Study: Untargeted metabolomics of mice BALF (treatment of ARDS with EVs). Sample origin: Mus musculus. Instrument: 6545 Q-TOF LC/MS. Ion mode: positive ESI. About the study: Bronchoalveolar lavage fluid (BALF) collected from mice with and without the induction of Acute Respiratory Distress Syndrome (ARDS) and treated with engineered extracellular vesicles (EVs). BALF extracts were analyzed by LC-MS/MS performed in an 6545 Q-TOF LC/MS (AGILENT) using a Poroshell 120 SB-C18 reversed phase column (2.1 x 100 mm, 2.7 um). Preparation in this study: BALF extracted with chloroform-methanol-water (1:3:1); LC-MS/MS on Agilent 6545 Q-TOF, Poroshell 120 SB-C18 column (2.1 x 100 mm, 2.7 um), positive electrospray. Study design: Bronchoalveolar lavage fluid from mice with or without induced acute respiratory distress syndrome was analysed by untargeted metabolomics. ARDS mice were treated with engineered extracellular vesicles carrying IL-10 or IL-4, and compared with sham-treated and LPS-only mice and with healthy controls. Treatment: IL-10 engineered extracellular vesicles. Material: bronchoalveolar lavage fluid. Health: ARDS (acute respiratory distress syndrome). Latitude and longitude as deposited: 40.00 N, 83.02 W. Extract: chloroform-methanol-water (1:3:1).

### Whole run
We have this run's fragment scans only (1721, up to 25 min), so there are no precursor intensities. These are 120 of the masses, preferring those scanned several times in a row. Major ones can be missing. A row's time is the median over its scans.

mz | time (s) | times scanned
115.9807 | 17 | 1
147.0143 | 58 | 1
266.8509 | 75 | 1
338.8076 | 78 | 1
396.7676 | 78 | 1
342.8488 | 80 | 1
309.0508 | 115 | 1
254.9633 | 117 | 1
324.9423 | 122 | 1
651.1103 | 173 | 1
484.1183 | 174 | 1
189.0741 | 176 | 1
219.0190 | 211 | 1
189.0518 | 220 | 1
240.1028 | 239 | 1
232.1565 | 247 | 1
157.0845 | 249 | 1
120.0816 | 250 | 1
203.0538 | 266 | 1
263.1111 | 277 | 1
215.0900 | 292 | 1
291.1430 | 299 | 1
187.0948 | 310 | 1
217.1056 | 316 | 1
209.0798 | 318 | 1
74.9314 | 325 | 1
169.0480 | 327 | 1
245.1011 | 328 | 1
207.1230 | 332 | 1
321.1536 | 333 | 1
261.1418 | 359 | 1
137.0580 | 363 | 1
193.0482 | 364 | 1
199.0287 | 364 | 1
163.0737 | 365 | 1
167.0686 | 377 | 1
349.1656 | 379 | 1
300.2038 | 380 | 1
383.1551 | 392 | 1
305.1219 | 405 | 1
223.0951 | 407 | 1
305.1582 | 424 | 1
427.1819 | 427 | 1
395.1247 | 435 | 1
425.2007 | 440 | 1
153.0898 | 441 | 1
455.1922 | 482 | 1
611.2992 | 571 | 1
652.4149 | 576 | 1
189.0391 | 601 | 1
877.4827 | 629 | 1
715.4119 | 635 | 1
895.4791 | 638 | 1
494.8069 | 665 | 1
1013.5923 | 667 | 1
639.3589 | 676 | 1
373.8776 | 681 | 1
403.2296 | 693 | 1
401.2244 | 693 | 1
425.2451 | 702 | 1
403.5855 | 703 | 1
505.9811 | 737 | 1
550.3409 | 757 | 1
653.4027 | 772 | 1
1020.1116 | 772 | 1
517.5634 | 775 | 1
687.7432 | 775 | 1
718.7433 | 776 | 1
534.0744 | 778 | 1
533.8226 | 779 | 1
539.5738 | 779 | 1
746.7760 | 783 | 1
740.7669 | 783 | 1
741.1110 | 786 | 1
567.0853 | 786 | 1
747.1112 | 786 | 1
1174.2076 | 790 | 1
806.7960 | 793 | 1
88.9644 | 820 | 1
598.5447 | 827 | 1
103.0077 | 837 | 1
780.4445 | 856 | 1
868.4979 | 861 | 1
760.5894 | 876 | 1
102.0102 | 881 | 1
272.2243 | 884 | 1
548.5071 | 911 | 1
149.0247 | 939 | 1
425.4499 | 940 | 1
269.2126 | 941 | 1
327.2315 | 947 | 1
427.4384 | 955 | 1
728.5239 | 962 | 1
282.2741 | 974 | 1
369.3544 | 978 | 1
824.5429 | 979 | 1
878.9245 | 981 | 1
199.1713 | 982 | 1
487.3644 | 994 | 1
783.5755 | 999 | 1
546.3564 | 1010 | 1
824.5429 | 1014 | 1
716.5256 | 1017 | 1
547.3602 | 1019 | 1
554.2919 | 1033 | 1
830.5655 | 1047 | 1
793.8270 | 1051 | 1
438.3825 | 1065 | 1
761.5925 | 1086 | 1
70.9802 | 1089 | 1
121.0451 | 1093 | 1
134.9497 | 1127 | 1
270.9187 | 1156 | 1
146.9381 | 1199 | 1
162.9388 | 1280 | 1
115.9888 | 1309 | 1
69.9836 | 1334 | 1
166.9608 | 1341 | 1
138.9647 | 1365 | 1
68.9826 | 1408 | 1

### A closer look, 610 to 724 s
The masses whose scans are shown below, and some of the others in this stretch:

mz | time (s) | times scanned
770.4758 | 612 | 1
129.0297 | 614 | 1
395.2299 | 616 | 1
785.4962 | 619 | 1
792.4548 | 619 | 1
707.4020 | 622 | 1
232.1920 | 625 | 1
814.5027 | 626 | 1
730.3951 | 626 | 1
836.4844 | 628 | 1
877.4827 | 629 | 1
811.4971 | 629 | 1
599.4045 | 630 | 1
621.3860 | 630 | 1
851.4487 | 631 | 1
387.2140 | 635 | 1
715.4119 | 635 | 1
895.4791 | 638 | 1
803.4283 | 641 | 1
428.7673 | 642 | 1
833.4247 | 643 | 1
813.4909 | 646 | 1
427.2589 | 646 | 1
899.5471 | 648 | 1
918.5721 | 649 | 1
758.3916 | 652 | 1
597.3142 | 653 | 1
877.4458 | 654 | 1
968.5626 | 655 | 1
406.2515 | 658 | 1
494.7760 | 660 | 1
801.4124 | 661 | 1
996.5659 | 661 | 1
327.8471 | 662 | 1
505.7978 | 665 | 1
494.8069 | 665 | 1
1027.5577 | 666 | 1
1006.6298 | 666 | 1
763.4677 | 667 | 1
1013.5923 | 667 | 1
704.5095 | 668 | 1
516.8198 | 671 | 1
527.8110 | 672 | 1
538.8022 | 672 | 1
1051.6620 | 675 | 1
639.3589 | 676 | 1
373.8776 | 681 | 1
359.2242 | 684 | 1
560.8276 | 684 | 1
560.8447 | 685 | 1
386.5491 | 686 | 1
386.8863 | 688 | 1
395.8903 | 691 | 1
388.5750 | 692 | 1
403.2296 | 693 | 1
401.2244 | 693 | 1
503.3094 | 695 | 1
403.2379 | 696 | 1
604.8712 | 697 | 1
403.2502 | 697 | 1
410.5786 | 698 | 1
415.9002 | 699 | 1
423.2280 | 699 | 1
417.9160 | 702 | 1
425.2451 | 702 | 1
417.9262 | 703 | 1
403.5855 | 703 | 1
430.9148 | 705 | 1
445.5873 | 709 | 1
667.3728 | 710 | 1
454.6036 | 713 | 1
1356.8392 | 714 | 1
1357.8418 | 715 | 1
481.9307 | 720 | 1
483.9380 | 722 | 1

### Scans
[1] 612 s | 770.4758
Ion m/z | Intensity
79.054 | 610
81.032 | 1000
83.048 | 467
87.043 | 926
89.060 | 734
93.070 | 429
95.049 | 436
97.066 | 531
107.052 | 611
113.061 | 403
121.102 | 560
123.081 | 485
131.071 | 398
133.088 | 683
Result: No confident match or formula.

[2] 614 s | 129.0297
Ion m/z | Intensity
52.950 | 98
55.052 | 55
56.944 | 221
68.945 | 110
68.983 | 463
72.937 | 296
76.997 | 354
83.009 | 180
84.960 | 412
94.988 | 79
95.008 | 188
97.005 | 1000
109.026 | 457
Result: Likely inorganic or metal-containing ion. This scan alone may not settle the call.

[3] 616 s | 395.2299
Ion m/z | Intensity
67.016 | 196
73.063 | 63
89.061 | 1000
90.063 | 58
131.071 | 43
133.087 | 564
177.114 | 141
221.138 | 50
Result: Reads as magnesium adduct ion (MgC18H33N3O5+).

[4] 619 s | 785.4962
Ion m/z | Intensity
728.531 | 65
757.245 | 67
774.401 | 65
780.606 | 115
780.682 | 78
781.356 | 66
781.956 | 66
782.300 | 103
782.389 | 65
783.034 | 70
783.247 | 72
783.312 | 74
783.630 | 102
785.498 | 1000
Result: Ion formula probably C34H74NO18+. What was isolated is the M+1 isotope of that ion.

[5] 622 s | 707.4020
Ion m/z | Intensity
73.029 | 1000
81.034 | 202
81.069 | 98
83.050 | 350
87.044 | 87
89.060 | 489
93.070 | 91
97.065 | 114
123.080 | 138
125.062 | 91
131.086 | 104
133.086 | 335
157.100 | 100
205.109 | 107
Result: No confident match or formula.

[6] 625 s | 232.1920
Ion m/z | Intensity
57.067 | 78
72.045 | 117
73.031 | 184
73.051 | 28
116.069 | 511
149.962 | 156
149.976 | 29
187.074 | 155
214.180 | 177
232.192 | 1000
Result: Ion formula probably C12H26NO3+.

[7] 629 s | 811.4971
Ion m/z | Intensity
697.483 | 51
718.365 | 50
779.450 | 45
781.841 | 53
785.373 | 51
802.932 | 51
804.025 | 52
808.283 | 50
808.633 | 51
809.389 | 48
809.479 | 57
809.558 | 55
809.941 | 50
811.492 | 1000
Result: Ion formula probably C36H75O19+. This ion alone may not settle the call.

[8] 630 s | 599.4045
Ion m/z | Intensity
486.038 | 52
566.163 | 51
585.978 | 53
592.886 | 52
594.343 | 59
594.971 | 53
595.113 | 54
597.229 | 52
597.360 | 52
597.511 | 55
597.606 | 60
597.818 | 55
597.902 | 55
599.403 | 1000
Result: Composition C30H55N4O8+; not identified further. This scan alone may not settle the call.

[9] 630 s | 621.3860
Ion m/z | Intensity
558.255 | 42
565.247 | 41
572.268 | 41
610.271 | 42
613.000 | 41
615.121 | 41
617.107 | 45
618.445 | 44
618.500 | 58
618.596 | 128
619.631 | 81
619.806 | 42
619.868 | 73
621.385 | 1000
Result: Composition C30H54N4NaO8+; not identified further. This ion alone may not settle the call.

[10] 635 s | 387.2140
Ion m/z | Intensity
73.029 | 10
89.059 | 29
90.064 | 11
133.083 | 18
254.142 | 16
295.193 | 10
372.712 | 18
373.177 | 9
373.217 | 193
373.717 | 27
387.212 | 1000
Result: Unassigned.

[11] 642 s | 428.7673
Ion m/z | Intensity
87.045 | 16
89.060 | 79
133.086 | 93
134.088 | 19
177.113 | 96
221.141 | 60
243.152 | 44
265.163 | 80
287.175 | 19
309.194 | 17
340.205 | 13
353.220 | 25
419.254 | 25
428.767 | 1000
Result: No confident match or formula.

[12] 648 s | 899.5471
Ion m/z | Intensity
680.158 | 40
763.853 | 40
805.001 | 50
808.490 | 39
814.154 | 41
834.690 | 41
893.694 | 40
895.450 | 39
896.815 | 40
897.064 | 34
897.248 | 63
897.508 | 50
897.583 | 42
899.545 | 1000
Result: Ion formula probably C40H83O21+. This ion alone may not settle the call.

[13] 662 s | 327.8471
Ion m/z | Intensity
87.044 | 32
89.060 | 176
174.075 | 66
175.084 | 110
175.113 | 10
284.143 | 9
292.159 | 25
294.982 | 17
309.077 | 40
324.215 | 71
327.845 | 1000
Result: Not annotated.

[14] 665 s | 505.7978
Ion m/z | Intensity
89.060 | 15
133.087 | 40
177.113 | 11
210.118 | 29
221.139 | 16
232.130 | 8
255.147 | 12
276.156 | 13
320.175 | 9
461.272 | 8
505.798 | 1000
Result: Unassigned.

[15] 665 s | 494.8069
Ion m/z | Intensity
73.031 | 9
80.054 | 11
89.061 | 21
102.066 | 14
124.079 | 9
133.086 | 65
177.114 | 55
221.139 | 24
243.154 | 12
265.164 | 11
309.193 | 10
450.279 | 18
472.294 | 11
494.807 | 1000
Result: Not annotated.

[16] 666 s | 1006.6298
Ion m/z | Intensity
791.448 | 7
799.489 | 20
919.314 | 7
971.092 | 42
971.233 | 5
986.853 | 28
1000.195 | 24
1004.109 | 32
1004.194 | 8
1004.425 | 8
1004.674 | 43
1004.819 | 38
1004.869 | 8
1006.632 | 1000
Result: Ion formula probably C44H94NO23+. What was isolated is the M+2 isotope of that ion.

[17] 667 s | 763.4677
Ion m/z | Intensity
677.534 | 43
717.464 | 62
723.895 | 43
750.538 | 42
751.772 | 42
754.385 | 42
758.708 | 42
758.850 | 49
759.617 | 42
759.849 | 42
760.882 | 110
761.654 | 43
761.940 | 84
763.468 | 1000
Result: Ion formula probably C42H67O12+.

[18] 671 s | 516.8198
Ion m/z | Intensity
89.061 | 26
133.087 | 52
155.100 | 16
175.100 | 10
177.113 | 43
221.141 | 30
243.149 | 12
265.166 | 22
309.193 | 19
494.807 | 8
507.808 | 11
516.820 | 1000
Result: Unassigned.

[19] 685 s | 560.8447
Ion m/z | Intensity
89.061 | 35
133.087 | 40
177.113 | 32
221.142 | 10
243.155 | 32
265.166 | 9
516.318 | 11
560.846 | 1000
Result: Unassigned.

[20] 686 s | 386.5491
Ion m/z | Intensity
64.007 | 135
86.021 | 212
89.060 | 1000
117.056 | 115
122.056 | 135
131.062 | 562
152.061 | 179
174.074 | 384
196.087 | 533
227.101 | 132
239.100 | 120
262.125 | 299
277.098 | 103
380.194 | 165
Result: Unknown.

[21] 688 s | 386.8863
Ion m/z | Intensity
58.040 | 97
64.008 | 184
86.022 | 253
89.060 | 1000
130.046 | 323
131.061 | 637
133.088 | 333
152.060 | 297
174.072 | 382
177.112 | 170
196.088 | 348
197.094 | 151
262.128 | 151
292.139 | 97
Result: Unassigned.

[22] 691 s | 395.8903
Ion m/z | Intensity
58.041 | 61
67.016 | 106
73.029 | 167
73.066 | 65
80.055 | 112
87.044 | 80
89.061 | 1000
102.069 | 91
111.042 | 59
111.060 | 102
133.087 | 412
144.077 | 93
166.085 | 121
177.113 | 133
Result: Unknown.

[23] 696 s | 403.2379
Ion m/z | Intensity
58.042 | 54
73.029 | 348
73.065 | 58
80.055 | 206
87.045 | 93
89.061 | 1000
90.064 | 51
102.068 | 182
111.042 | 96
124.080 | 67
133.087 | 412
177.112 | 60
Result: Unassigned.

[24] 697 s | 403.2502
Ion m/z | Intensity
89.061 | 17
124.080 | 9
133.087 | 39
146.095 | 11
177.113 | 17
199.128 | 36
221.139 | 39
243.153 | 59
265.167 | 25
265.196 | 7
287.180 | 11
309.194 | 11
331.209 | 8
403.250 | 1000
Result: Ion formula probably C24H35O5+. The call may need more than this one scan.
Peak formulas, by exact mass: 265.196: C20H25+; 287.180: C22H23+; 331.209: C24H27O+; 403.250: precursor

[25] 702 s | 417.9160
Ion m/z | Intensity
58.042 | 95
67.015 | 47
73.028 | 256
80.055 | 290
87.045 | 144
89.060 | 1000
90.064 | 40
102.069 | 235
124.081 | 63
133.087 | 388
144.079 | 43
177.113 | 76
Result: Unassigned.

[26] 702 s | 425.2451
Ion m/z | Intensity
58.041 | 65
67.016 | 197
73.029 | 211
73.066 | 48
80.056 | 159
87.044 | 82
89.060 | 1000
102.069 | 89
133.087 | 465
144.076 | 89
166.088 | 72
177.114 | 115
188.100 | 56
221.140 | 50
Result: Not annotated.

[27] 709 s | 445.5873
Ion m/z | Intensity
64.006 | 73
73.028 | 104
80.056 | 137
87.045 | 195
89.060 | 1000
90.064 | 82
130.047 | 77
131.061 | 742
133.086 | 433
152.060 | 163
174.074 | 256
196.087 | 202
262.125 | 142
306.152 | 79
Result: Not annotated.

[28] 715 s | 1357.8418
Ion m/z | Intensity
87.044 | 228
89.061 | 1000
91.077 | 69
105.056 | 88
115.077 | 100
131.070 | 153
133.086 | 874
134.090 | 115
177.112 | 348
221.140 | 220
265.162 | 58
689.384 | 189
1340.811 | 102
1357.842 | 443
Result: Precursor loses NH3 to 1340.811.

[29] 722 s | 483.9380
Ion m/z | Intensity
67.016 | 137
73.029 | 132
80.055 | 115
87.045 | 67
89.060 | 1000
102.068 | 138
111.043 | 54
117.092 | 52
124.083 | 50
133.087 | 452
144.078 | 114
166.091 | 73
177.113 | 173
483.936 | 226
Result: Unassigned.

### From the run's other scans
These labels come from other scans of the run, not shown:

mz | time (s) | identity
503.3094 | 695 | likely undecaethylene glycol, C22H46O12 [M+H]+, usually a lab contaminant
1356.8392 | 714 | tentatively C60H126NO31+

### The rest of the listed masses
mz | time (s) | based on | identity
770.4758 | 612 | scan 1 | unknown
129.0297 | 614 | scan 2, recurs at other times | probably an inorganic or metal-containing ion (perhaps background, or a peak's tail)
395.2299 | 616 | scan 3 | probably a magnesium adduct ion
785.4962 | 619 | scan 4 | perhaps an isotope peak of C34H74NO18+
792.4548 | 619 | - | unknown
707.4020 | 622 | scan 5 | unknown
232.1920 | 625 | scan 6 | tentatively C12H26NO3+
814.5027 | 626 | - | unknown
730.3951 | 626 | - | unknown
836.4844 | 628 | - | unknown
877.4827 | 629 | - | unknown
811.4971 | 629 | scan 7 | tentatively C36H75O19+
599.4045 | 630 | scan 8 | probably C30H55N4O8+
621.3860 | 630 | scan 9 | probably C30H54N4NaO8+
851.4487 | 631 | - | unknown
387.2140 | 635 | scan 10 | unknown
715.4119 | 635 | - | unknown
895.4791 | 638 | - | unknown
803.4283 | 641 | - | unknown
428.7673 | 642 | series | probably an ethoxylated polymer, one of a series with steps of C2H4O
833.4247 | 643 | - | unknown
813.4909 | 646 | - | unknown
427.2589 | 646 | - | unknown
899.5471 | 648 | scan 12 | tentatively C40H83O21+
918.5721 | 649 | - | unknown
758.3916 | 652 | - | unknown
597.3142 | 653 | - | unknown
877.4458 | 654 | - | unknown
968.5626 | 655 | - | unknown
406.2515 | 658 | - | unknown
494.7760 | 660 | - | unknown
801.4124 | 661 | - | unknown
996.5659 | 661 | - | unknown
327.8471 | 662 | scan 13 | unknown
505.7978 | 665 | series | probably an ethoxylated polymer, one of a series with steps of C2H4O
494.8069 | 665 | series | probably an ethoxylated polymer, one of a series with steps of C2H4O
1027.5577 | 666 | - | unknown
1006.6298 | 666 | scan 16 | perhaps an isotope peak of C44H94NO23+
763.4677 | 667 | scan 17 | tentatively C42H67O12+
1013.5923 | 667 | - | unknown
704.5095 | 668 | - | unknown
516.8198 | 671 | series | probably an ethoxylated polymer, one of a series with steps of C2H4O
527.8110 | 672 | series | probably an ethoxylated polymer, one of a series with steps of C2H4O
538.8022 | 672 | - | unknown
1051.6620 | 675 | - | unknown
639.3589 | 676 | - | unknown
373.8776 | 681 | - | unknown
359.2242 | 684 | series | probably an ethoxylated polymer, one of a series with steps of C2H4O
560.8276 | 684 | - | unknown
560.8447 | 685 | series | probably an ethoxylated polymer, one of a series with steps of C2H4O
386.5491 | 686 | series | probably an ethoxylated polymer, one of a series with steps of C2H4O
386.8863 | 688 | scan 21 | unknown
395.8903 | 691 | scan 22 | unknown
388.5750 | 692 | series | probably an ethoxylated polymer, one of a series with steps of C2H4O
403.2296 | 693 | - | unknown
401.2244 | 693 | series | probably an ethoxylated polymer, one of a series with steps of C2H4O
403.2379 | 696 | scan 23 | unknown
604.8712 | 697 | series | probably an ethoxylated polymer, one of a series with steps of C2H4O
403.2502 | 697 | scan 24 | tentatively C24H35O5+, in a PEG-type series, so probably a contaminant
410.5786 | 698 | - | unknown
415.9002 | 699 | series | probably an ethoxylated polymer, one of a series with steps of C2H4O
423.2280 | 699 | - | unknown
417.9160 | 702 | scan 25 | unknown
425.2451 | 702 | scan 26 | unknown
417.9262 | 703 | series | probably an ethoxylated polymer, one of a series with steps of C2H4O
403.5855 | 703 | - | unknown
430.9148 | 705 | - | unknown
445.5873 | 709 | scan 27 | unknown
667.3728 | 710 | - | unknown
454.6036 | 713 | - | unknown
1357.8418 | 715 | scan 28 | unknown
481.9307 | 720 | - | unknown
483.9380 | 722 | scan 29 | unknown